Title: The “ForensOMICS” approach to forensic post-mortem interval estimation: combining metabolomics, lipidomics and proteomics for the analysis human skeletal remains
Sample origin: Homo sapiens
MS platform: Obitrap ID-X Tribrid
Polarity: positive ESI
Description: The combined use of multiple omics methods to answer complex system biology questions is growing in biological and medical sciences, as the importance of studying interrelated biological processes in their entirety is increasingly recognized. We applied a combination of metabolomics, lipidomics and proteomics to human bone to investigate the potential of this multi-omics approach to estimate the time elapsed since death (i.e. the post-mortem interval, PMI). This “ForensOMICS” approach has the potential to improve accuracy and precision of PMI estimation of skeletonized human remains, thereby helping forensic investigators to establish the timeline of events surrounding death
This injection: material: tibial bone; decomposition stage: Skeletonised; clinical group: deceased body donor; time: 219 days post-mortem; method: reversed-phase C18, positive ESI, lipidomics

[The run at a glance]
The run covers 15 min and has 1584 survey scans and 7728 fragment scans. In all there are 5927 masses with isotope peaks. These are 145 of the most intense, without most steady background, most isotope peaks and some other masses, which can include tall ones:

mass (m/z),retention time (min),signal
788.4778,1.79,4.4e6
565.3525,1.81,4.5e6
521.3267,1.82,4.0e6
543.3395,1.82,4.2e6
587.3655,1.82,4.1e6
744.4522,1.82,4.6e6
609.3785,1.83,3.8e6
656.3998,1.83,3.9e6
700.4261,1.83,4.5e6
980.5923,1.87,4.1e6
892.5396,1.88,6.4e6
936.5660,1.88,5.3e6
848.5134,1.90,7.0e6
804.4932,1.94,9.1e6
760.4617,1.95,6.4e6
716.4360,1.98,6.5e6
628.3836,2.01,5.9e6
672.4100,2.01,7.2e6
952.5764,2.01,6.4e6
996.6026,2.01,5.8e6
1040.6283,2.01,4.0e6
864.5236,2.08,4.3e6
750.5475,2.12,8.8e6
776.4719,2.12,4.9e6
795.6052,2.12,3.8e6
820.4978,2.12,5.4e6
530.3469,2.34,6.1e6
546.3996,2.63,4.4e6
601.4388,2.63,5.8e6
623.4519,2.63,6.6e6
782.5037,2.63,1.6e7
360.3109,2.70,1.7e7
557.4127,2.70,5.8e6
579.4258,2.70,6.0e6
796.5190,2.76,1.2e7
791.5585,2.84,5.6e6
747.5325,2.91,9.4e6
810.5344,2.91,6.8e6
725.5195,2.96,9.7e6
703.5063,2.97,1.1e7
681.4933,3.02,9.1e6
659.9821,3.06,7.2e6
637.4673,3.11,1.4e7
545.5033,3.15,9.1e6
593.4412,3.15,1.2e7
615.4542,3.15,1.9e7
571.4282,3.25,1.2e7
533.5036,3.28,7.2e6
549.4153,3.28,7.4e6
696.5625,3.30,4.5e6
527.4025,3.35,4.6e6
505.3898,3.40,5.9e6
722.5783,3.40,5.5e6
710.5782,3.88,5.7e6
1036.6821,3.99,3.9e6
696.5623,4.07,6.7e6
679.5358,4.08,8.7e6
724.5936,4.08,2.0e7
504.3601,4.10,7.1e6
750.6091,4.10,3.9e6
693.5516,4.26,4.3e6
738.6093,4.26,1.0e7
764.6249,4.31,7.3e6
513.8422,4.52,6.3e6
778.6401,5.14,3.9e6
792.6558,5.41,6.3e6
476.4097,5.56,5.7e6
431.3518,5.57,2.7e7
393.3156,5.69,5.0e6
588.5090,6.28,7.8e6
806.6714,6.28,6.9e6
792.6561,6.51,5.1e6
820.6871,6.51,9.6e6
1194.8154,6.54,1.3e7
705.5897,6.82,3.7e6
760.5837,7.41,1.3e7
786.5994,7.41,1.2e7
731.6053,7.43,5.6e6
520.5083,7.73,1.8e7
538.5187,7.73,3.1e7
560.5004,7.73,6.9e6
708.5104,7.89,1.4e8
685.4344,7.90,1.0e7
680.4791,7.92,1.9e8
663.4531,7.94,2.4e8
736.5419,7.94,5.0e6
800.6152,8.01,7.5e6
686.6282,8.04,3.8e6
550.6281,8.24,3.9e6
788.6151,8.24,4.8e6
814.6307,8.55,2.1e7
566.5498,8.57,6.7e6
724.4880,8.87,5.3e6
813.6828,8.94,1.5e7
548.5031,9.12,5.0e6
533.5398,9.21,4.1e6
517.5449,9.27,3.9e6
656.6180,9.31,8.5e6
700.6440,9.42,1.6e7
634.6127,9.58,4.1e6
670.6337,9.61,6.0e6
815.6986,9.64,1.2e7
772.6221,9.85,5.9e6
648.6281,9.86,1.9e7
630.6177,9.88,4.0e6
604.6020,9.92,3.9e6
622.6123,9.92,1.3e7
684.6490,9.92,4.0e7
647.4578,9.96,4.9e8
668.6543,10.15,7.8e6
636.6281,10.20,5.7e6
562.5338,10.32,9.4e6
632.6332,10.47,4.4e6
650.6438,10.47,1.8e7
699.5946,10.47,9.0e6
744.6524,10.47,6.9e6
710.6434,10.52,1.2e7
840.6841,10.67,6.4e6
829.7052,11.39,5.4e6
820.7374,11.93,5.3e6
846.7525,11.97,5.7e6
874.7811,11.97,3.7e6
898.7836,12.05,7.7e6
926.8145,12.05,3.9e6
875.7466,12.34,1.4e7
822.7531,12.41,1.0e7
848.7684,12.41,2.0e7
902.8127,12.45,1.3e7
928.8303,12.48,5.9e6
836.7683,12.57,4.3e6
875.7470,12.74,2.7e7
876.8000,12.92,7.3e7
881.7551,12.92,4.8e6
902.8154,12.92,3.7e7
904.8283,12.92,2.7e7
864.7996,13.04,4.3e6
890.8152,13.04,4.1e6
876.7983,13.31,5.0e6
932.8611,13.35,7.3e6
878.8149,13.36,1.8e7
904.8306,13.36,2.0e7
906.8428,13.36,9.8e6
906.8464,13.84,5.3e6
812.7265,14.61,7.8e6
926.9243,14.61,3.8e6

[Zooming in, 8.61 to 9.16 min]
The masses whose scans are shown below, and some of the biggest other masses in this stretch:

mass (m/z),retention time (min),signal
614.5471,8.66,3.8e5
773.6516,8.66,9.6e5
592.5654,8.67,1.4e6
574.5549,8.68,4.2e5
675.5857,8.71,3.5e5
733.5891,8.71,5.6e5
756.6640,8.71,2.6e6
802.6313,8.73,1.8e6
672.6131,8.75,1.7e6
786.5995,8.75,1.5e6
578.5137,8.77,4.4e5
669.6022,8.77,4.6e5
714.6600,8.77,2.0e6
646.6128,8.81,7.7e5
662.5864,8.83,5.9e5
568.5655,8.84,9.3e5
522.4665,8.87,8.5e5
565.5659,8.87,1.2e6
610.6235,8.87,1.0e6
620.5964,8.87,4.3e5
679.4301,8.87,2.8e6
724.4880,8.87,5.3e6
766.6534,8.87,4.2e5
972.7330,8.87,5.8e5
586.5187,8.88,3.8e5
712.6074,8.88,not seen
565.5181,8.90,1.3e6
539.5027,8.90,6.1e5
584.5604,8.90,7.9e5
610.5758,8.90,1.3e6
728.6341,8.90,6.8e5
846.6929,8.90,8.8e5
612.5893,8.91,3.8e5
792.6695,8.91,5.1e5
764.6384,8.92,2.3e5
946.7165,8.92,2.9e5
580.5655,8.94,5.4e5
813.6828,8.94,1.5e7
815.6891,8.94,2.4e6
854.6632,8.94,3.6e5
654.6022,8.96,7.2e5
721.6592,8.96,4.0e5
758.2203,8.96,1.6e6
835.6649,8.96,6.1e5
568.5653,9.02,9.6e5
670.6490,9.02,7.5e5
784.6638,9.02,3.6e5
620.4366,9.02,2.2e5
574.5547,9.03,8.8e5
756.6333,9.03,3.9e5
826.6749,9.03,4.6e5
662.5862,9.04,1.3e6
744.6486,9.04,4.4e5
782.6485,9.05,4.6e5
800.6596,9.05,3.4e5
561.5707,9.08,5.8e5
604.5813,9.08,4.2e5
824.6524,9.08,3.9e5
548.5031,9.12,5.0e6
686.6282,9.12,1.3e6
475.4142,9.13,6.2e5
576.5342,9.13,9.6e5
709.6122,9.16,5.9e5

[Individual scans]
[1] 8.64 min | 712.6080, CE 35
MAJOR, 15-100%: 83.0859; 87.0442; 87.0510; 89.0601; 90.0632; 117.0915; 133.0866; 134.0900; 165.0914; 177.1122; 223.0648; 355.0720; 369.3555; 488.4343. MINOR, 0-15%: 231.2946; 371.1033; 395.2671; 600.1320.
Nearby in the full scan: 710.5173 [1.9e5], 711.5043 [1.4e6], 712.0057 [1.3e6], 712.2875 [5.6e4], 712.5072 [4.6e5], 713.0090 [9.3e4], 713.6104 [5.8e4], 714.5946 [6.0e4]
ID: Best ion formula, uncertain: C42H82NO7+.

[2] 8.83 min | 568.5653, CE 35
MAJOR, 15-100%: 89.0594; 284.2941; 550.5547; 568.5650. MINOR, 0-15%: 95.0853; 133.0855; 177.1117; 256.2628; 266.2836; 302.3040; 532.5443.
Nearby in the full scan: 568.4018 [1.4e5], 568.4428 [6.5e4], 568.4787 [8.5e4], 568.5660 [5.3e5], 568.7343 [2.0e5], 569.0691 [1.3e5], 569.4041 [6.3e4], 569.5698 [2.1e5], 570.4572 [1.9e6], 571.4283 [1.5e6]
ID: [M+H]+ of Cer 36:0;O2, C36H73NO3; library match, given at the level the spectrum supports. Compound class: ceramide.
Annotated peaks:
95.0853: C7H11+
256.2628: C16H34NO+
266.2836: C18H36N+
284.2941: C18H38NO+
302.3040: C18H40NO2+
532.5443: C36H70NO+ (loss of 2 H2O)
550.5547: C36H72NO2+ (loss of H2O)
568.5650: precursor

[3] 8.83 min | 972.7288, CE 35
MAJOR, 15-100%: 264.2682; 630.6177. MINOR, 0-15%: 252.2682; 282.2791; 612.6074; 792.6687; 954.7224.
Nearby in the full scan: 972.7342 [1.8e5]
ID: Ion C54H102NO13+, likely [M+H]+ of C54H101NO13; structure open. Confidence 0.96. Likely class: Sphingolipids.
Annotated peaks:
252.2682: C17H34N+
264.2682: C18H34N+
282.2791: C18H36NO+
612.6074: C42H78NO+
630.6177: C42H80NO2+
792.6687: C48H90NO7+
954.7224: C54H100NO12+ (loss of H2O)

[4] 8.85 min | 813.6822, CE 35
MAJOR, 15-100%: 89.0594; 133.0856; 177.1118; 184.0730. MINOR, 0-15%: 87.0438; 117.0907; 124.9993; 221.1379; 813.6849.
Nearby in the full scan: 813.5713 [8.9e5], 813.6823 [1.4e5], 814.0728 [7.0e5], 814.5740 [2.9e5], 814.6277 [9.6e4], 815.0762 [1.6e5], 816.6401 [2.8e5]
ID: Lipid SM 42:2;O2 (C47H93N2O6P, [M+H]+); chains and positions are not fixed. Confidence 0.96.
Annotated peaks:
87.0438: C4H7O2+
117.0907: C6H13O2+
124.9993: C2H6O4P+
184.0730: C5H15NO4P+
813.6849: precursor

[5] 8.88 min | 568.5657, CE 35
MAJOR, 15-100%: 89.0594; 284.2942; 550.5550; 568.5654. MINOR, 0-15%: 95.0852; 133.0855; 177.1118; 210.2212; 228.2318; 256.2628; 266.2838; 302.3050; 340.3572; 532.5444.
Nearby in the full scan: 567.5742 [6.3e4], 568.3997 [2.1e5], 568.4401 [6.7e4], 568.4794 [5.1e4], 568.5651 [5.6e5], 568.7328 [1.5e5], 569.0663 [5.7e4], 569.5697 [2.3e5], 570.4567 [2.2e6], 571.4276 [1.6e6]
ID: Level 3: C36H73NO3 | [M+H]+ | Cer 36:0;O2 or isomer. Sum composition; the individual chains are not resolved. Compound class: ceramide.
Annotated peaks:
95.0852: C7H11+
256.2628: C16H34NO+
266.2838: C18H36N+
284.2942: C18H38NO+
302.3050: C18H40NO2+
532.5444: C36H70NO+ (loss of 2 H2O)
550.5550: C36H72NO2+ (loss of H2O)
568.5654: precursor

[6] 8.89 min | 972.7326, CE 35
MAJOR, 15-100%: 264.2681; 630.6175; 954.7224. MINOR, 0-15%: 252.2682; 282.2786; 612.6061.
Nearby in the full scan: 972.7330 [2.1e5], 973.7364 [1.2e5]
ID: Ion C54H102NO13+, likely [M+H]+ of C54H101NO13; structure open. Confidence 0.97. Likely class: Sphingolipids.
Annotated peaks:
252.2682: C17H34N+
264.2681: C18H34N+
282.2786: C18H36NO+
612.6061: C42H78NO+
630.6175: C42H80NO2+
954.7224: C54H100NO12+ (loss of H2O)

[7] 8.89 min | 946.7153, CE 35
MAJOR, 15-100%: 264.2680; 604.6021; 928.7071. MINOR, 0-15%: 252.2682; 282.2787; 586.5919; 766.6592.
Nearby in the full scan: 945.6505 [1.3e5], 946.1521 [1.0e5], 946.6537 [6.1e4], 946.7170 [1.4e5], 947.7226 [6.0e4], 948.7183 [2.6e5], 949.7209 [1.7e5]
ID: Ion C52H100NO13+, likely [M+H]+ of C52H99NO13; structure open. Confidence 0.98. Likely class: Sphingolipids.
Annotated peaks:
252.2682: C17H34N+
264.2680: C18H34N+
282.2787: C18H36NO+
586.5919: C40H76NO+
604.6021: C40H78NO2+
928.7071: C52H98NO12+ (loss of H2O)

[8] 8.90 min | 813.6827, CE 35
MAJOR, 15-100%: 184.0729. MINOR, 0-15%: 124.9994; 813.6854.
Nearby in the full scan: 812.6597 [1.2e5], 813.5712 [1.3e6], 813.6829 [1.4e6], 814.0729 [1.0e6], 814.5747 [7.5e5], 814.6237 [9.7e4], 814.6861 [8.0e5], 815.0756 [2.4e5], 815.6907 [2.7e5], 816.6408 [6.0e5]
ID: Ion C47H94N2O6P+, likely [M+H]+ of C47H93N2O6P; structure open. Confidence 0.95. Likely class: Sphingolipids.
Annotated peaks:
124.9994: C2H6O4P+
184.0729: C5H15NO4P+
813.6854: precursor

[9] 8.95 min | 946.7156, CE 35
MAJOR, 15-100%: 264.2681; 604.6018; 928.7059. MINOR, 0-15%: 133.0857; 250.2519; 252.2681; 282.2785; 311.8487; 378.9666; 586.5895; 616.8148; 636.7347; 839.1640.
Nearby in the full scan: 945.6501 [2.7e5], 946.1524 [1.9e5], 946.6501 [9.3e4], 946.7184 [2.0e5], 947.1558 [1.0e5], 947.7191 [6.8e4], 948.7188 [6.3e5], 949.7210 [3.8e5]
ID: Ion C52H100NO13+, likely [M+H]+ of C52H99NO13; structure open. Confidence 0.97. Likely class: Sphingolipids.
Annotated peaks:
250.2519: C17H32N+
252.2681: C17H34N+
264.2681: C18H34N+
282.2785: C18H36NO+
586.5895: C40H76NO+
604.6018: C40H78NO2+
928.7059: C52H98NO12+ (loss of H2O)

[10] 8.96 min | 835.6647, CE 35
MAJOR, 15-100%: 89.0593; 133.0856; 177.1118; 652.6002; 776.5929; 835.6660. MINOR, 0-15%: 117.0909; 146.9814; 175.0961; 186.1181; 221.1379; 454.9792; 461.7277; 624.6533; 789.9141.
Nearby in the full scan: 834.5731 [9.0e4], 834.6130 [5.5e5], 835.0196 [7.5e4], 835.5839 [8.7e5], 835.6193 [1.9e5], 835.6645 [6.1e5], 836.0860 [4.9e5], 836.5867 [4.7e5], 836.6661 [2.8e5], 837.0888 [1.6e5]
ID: Comes out with scan 4, and together they fit one molecule, C47H93N2O6P, as [M+H]+ there and [M+Na]+ here. Lipid SM 42:2;O2 (C47H93N2O6P, [M+Na]+); chains and positions are not fixed. Confidence 0.96.
Annotated peaks:
117.0909: C6H13O2+
146.9814: C2H5NaO4P+
776.5929: C44H84NNaO6P+ (loss of C3H9N)
835.6660: precursor

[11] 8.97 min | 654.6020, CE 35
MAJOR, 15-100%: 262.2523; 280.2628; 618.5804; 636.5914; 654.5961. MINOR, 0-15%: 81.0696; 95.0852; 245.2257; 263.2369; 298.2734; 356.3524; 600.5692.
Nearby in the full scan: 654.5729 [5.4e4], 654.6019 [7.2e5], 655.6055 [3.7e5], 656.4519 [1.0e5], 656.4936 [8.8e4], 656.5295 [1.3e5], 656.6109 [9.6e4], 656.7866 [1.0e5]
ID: Ion C40H80NO5+, likely [M+H]+ of C40H79NO5; structure open. Confidence 0.96. Likely class: Sphingolipids.
Annotated peaks:
81.0696: C6H9+
95.0852: C7H11+
245.2257: C18H29+
262.2523: C18H32N+
263.2369: C18H31O+
280.2628: C18H34NO+
298.2734: C18H36NO2+
356.3524: C22H46NO2+
600.5692: C40H74NO2+ (loss of 3 H2O)
618.5804: C40H76NO3+ (loss of 2 H2O)
636.5914: C40H78NO4+ (loss of H2O)
654.5961: precursor

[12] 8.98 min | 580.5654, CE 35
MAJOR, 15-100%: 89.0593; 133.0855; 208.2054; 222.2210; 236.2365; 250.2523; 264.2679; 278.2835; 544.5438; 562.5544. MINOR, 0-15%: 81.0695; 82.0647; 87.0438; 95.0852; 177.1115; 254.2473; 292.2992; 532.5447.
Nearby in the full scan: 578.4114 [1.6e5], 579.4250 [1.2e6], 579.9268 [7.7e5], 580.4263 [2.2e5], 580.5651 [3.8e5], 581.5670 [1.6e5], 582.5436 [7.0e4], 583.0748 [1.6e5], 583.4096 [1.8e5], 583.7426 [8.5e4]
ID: Ion C37H74NO3+, likely [M+H]+ of C37H73NO3; structure open. Confidence 0.98. Likely class: Sphingolipids.
Annotated peaks:
81.0695: C6H9+
82.0647: C5H8N+
87.0438: C4H7O2+
95.0852: C7H11+
208.2054: C14H26N+
222.2210: C15H28N+
236.2365: C16H30N+
250.2523: C17H32N+
254.2473: C16H32NO+
264.2679: C18H34N+
278.2835: C19H36N+
292.2992: C20H38N+
532.5447: C36H70NO+ (loss of CH4O2)
544.5438: C37H70NO+ (loss of 2 H2O)
562.5544: C37H72NO2+ (loss of H2O)

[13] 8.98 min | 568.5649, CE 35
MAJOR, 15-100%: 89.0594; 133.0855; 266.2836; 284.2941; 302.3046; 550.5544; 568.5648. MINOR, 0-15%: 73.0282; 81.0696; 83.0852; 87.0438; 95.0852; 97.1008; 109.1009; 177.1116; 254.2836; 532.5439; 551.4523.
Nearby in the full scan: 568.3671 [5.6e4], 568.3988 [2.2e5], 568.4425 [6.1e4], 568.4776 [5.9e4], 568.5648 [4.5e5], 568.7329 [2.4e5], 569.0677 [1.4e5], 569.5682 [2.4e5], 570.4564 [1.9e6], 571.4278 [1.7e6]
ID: Level 3: C36H73NO3 | [M+H]+ | Cer 36:0;O2 or isomer. Compound class: ceramide.
Annotated peaks:
95.0852: C7H11+
97.1008: C7H13+
109.1009: C8H13+
254.2836: C17H36N+
266.2836: C18H36N+
284.2941: C18H38NO+
302.3046: C18H40NO2+
532.5439: C36H70NO+ (loss of 2 H2O)
550.5544: C36H72NO2+ (loss of H2O)
568.5648: precursor

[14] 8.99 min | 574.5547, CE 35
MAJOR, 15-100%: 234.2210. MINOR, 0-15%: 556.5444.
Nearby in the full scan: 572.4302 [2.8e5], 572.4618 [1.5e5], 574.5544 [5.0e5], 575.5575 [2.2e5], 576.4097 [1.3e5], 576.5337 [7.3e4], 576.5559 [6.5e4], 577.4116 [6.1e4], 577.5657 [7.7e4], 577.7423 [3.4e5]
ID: Composition C38H72NO2+; not identified further. Confidence 0.99.
Annotated peaks:
234.2210: C16H28N+
556.5444: C38H70NO+ (loss of H2O)

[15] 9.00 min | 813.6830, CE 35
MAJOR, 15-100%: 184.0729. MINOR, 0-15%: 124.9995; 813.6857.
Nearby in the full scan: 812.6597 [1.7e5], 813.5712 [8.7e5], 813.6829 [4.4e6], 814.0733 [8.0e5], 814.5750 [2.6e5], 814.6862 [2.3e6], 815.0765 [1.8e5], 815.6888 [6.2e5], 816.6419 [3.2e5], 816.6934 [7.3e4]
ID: Ion C47H94N2O6P+, likely [M+H]+ of C47H93N2O6P; structure open. Confidence 0.95. Likely class: Sphingolipids.
Annotated peaks:
124.9995: C2H6O4P+
184.0729: C5H15NO4P+
813.6857: precursor

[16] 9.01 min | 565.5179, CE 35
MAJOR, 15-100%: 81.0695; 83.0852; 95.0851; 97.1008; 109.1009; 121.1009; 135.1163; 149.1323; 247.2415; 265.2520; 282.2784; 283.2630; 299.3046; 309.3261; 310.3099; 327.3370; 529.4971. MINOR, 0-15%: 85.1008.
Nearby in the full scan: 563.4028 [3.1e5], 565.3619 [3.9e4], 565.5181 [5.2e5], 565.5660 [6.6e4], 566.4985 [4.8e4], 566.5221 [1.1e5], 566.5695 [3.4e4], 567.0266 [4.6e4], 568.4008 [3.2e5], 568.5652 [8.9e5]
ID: Best ion formula, uncertain: C36H69O4+. Confidence 0.79. Likely class: Fatty Acyls.
Annotated peaks:
81.0695: C6H9+
83.0852: C6H11+
85.1008: C6H13+
95.0851: C7H11+
97.1008: C7H13+
109.1009: C8H13+
121.1009: C9H13+
135.1163: C10H15+
149.1323: C11H17+
247.2415: C18H31+
265.2520: C18H33O+
283.2630: C18H35O2+
529.4971: C36H65O2+ (loss of 2 H2O)

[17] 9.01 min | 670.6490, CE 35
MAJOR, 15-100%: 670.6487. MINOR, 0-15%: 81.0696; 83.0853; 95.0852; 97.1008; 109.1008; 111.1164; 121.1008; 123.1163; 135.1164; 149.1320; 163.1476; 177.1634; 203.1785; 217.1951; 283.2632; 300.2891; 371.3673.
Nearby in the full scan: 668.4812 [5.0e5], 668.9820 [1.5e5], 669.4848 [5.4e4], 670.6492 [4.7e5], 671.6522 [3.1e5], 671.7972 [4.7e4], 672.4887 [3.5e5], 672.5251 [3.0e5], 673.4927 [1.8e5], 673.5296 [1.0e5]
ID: Composition C45H84NO2+; not identified further. Confidence 0.92. Likely class: Steroids and steroid derivatives.
Annotated peaks:
81.0696: C6H9+
83.0853: C6H11+
95.0852: C7H11+
97.1008: C7H13+
109.1008: C8H13+
111.1164: C8H15+
121.1008: C9H13+
123.1163: C9H15+
135.1164: C10H15+
149.1320: C11H17+
163.1476: C12H19+
177.1634: C13H21+
203.1785: C15H23+
217.1951: C16H25+
283.2632: C18H35O2+
300.2891: C18H38NO2+
371.3673: C27H47+
670.6487: precursor

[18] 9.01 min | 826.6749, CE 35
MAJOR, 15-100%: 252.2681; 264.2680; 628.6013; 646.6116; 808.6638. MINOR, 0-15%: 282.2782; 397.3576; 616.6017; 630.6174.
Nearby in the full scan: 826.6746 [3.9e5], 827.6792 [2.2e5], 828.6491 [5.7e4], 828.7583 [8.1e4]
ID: Ion C48H92NO9+, likely [M+H]+ of C48H91NO9; structure open. Confidence 0.92.
Annotated peaks:
252.2681: C17H34N+
264.2680: C18H34N+
282.2782: C18H36NO+
616.6017: C41H78NO2+
628.6013: C42H78NO2+
630.6174: C42H80NO2+
646.6116: C42H80NO3+
808.6638: C48H90NO8+ (loss of H2O)

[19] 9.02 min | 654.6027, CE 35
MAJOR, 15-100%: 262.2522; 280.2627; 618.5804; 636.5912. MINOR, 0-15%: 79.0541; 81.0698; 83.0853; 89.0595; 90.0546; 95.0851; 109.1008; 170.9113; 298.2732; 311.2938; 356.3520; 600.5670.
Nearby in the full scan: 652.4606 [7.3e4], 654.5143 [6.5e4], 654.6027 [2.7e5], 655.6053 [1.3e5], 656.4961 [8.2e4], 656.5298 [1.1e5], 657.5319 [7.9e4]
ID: A weak lead: Cer 40:1;O4, C40H79NO5, [M+H]+. Confidence 0.65.
Annotated peaks:
79.0541: C6H7+
81.0698: C6H9+
83.0853: C6H11+
90.0546: C3H8NO2+
95.0851: C7H11+
109.1008: C8H13+
262.2522: C18H32N+
280.2627: C18H34NO+
298.2732: C18H36NO2+
311.2938: C20H39O2+
356.3520: C22H46NO2+
618.5804: C40H76NO3+ (loss of 2 H2O)
636.5912: C40H78NO4+ (loss of H2O)

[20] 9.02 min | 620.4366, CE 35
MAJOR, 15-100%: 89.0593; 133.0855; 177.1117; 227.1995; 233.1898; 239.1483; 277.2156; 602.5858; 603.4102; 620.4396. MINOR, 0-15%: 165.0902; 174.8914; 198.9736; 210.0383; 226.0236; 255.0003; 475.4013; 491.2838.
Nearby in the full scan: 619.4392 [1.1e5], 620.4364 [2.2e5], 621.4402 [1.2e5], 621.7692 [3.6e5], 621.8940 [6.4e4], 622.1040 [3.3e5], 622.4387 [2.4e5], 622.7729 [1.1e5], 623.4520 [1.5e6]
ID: Mass differences fit NH3 to 603.4102. Small ions: 89.0593 C4H9O2+. Possible markers: 89.0593 (polyethylene glycol unit). No confident formula. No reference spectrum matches.

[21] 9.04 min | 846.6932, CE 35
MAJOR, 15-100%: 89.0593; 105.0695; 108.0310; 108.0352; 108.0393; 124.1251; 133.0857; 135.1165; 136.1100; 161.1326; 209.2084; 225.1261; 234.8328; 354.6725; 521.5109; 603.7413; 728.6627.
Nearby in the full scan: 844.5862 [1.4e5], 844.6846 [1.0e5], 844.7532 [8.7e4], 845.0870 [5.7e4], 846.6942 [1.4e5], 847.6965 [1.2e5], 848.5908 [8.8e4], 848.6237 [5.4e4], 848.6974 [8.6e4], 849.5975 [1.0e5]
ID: Best ion formula, uncertain: C48H97NO8P+. A better scan would help confirm this. Confidence 0.75.
Annotated peaks:
105.0695: C8H9+
135.1165: C10H15+
161.1326: C12H17+
225.1261: C16H17O+

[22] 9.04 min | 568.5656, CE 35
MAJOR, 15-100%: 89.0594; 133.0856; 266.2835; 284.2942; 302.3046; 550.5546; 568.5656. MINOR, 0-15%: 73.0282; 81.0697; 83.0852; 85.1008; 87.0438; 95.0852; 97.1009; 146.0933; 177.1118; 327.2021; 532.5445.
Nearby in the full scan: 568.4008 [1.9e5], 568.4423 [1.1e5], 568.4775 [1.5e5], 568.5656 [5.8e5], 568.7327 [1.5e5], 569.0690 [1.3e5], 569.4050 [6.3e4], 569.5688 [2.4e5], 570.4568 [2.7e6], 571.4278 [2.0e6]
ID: C36H73NO3, [M+H]+: Cer 36:0;O2 or an isomer (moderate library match). (ceramide).
Annotated peaks:
95.0852: C7H11+
97.1009: C7H13+
266.2835: C18H36N+
284.2942: C18H38NO+
302.3046: C18H40NO2+
532.5445: C36H70NO+ (loss of 2 H2O)
550.5546: C36H72NO2+ (loss of H2O)
568.5656: precursor

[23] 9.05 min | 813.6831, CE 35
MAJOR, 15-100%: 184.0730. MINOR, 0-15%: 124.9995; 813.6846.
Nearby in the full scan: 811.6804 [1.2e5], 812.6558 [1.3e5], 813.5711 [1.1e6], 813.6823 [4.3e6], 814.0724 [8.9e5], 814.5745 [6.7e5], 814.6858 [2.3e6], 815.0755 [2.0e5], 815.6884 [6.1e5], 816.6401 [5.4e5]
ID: sphingomyelin; SM 42:2;O2; C47H93N2O6P; [M+H]+.
Annotated peaks:
124.9995: C2H6O4P+
184.0730: C5H15NO4P+
813.6846: precursor

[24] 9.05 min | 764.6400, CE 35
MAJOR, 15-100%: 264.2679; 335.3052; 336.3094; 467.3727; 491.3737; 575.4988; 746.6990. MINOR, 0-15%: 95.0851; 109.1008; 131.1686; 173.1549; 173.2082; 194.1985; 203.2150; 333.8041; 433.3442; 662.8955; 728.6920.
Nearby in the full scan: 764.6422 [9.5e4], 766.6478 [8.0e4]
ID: Best ion formula, uncertain: C46H86NO7+. A better scan would help confirm this.

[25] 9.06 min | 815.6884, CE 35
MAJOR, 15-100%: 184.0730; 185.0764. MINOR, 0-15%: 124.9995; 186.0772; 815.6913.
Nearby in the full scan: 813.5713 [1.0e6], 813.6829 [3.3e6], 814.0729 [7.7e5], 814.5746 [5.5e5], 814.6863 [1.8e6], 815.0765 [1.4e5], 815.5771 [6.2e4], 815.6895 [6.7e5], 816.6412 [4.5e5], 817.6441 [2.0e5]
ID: Probably SM 42:2;O2, C47H93N2O6P, as [M+H]+. The selected precursor is its M+2 isotope peak. Confidence 0.85.

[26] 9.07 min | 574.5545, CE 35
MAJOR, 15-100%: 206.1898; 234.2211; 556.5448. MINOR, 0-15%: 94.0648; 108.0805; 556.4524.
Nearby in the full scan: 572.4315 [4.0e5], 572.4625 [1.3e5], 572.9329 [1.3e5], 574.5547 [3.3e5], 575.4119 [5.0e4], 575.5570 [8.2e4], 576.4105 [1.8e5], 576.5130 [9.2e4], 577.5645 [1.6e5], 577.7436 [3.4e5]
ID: Composition C38H72NO2+; not identified further. Confidence 0.99.
Annotated peaks:
94.0648: C6H8N+
108.0805: C7H10N+
206.1898: C14H24N+
234.2211: C16H28N+
556.5448: C38H70NO+ (loss of H2O)

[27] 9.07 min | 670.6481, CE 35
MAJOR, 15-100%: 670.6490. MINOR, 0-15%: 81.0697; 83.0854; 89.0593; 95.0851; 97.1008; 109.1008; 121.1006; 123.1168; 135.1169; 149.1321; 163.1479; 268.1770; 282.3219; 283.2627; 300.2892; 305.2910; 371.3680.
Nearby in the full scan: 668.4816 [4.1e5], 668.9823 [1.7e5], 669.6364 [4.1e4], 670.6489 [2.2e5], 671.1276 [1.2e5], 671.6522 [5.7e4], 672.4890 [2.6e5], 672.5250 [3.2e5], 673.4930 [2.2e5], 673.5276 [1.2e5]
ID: Composition C45H84NO2+; not identified further. Confidence 0.92. Likely class: Steroids and steroid derivatives.
Annotated peaks:
81.0697: C6H9+
83.0854: C6H11+
95.0851: C7H11+
97.1008: C7H13+
109.1008: C8H13+
121.1006: C9H13+
123.1168: C9H15+
135.1169: C10H15+
149.1321: C11H17+
163.1479: C12H19+
283.2627: C18H35O2+
300.2892: C18H38NO2+
670.6490: precursor

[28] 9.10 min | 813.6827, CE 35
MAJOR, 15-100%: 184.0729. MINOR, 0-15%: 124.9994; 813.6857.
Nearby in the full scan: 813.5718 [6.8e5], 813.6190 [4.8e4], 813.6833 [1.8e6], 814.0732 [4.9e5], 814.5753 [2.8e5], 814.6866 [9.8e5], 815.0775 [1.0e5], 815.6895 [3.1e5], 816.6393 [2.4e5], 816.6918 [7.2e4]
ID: Fragments are those of a sphingomyelin. Mass fits SM 42:2;O2, C47H93N2O6P, as [M+H]+.
Annotated peaks:
124.9994: C2H6O4P+
184.0729: C5H15NO4P+
813.6857: precursor

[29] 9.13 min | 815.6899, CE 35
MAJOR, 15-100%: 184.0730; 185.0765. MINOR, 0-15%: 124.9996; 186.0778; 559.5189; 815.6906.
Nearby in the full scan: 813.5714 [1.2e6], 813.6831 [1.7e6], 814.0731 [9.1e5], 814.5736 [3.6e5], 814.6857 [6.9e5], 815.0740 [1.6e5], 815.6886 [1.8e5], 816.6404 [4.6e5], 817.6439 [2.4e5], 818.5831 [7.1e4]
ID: Probably SM 42:2;O2, C47H93N2O6P, as [M+H]+. The selected precursor is its M+2 isotope peak. Confidence 0.85.

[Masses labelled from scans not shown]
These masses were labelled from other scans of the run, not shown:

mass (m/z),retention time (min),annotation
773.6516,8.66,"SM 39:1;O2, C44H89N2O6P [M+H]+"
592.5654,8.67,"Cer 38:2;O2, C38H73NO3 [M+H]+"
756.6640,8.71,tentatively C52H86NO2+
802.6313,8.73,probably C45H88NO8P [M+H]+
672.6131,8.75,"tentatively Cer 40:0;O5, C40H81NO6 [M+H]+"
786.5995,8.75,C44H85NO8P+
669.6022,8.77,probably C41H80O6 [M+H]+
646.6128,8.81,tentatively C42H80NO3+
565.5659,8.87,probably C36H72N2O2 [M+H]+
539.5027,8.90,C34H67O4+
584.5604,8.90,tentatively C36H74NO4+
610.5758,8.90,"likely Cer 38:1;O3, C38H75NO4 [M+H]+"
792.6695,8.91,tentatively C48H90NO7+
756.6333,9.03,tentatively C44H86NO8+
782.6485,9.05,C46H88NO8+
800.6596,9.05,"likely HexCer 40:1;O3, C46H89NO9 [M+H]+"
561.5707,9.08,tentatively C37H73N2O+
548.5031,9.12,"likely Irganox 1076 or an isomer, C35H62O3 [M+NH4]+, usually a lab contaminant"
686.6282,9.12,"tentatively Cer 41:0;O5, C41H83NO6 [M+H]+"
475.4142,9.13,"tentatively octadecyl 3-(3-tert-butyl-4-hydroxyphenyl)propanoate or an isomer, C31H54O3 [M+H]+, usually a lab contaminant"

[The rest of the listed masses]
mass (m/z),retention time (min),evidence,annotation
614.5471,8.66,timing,probably [M+Na]+ of the molecule that gives 592.5654 (Cer 38:2;O2)
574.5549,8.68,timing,probably [M+H-H2O]+ of the molecule that gives 592.5654 (Cer 38:2;O2)
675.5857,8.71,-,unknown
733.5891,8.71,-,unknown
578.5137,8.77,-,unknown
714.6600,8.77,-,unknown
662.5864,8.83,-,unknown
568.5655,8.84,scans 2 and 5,"putatively Cer 36:0;O2, C36H73NO3 [M+H]+"
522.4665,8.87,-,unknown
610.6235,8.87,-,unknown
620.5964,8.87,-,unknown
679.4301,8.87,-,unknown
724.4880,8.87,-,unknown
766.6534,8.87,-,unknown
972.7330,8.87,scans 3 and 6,probably C54H101NO13 [M+H]+
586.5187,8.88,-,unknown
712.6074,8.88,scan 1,"tentatively C42H82NO7+ (not in the survey scan, so doubtful)"
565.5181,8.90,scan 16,tentatively C36H69O4+
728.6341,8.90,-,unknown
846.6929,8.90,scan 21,tentatively C48H97NO8P+
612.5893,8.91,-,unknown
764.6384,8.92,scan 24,tentatively C46H86NO7+
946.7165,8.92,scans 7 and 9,probably C52H99NO13 [M+H]+
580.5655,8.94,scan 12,probably C37H73NO3 [M+H]+
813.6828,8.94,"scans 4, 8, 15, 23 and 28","SM 42:2;O2, C47H93N2O6P [M+H]+"
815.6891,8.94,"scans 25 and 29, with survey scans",probably an isotope peak of 813.6828
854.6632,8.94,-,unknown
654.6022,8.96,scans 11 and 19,"tentatively Cer 40:1;O4, C40H79NO5 [M+H]+"
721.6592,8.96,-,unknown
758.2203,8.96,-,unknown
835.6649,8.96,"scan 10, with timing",probably [M+Na]+ of the molecule that gives 813.6828 (SM 42:2;O2)
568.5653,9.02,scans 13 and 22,"tentatively Cer 36:0;O2 or an isomer, C36H73NO3 [M+H]+"
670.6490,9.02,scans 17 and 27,C45H84NO2+
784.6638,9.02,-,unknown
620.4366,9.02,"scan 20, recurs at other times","unknown (perhaps background, or a peak's tail)"
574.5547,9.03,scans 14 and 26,C38H72NO2+
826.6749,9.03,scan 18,probably C48H91NO9 [M+H]+
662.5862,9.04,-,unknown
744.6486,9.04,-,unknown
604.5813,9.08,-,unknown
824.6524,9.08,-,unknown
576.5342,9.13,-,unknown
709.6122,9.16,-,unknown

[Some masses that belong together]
- At 8.67 min, 3 masses probably come from one molecule, Cer 38:2;O2 (C38H73NO3): 592.5654 [M+H]+, 614.5471 [M+Na]+ and 574.5549 [M+H-H2O]+.
- At 8.94 min, 2 masses probably come from one molecule, SM 42:2;O2 (C47H93N2O6P): 813.6828 [M+H]+ and 835.6649 [M+Na]+.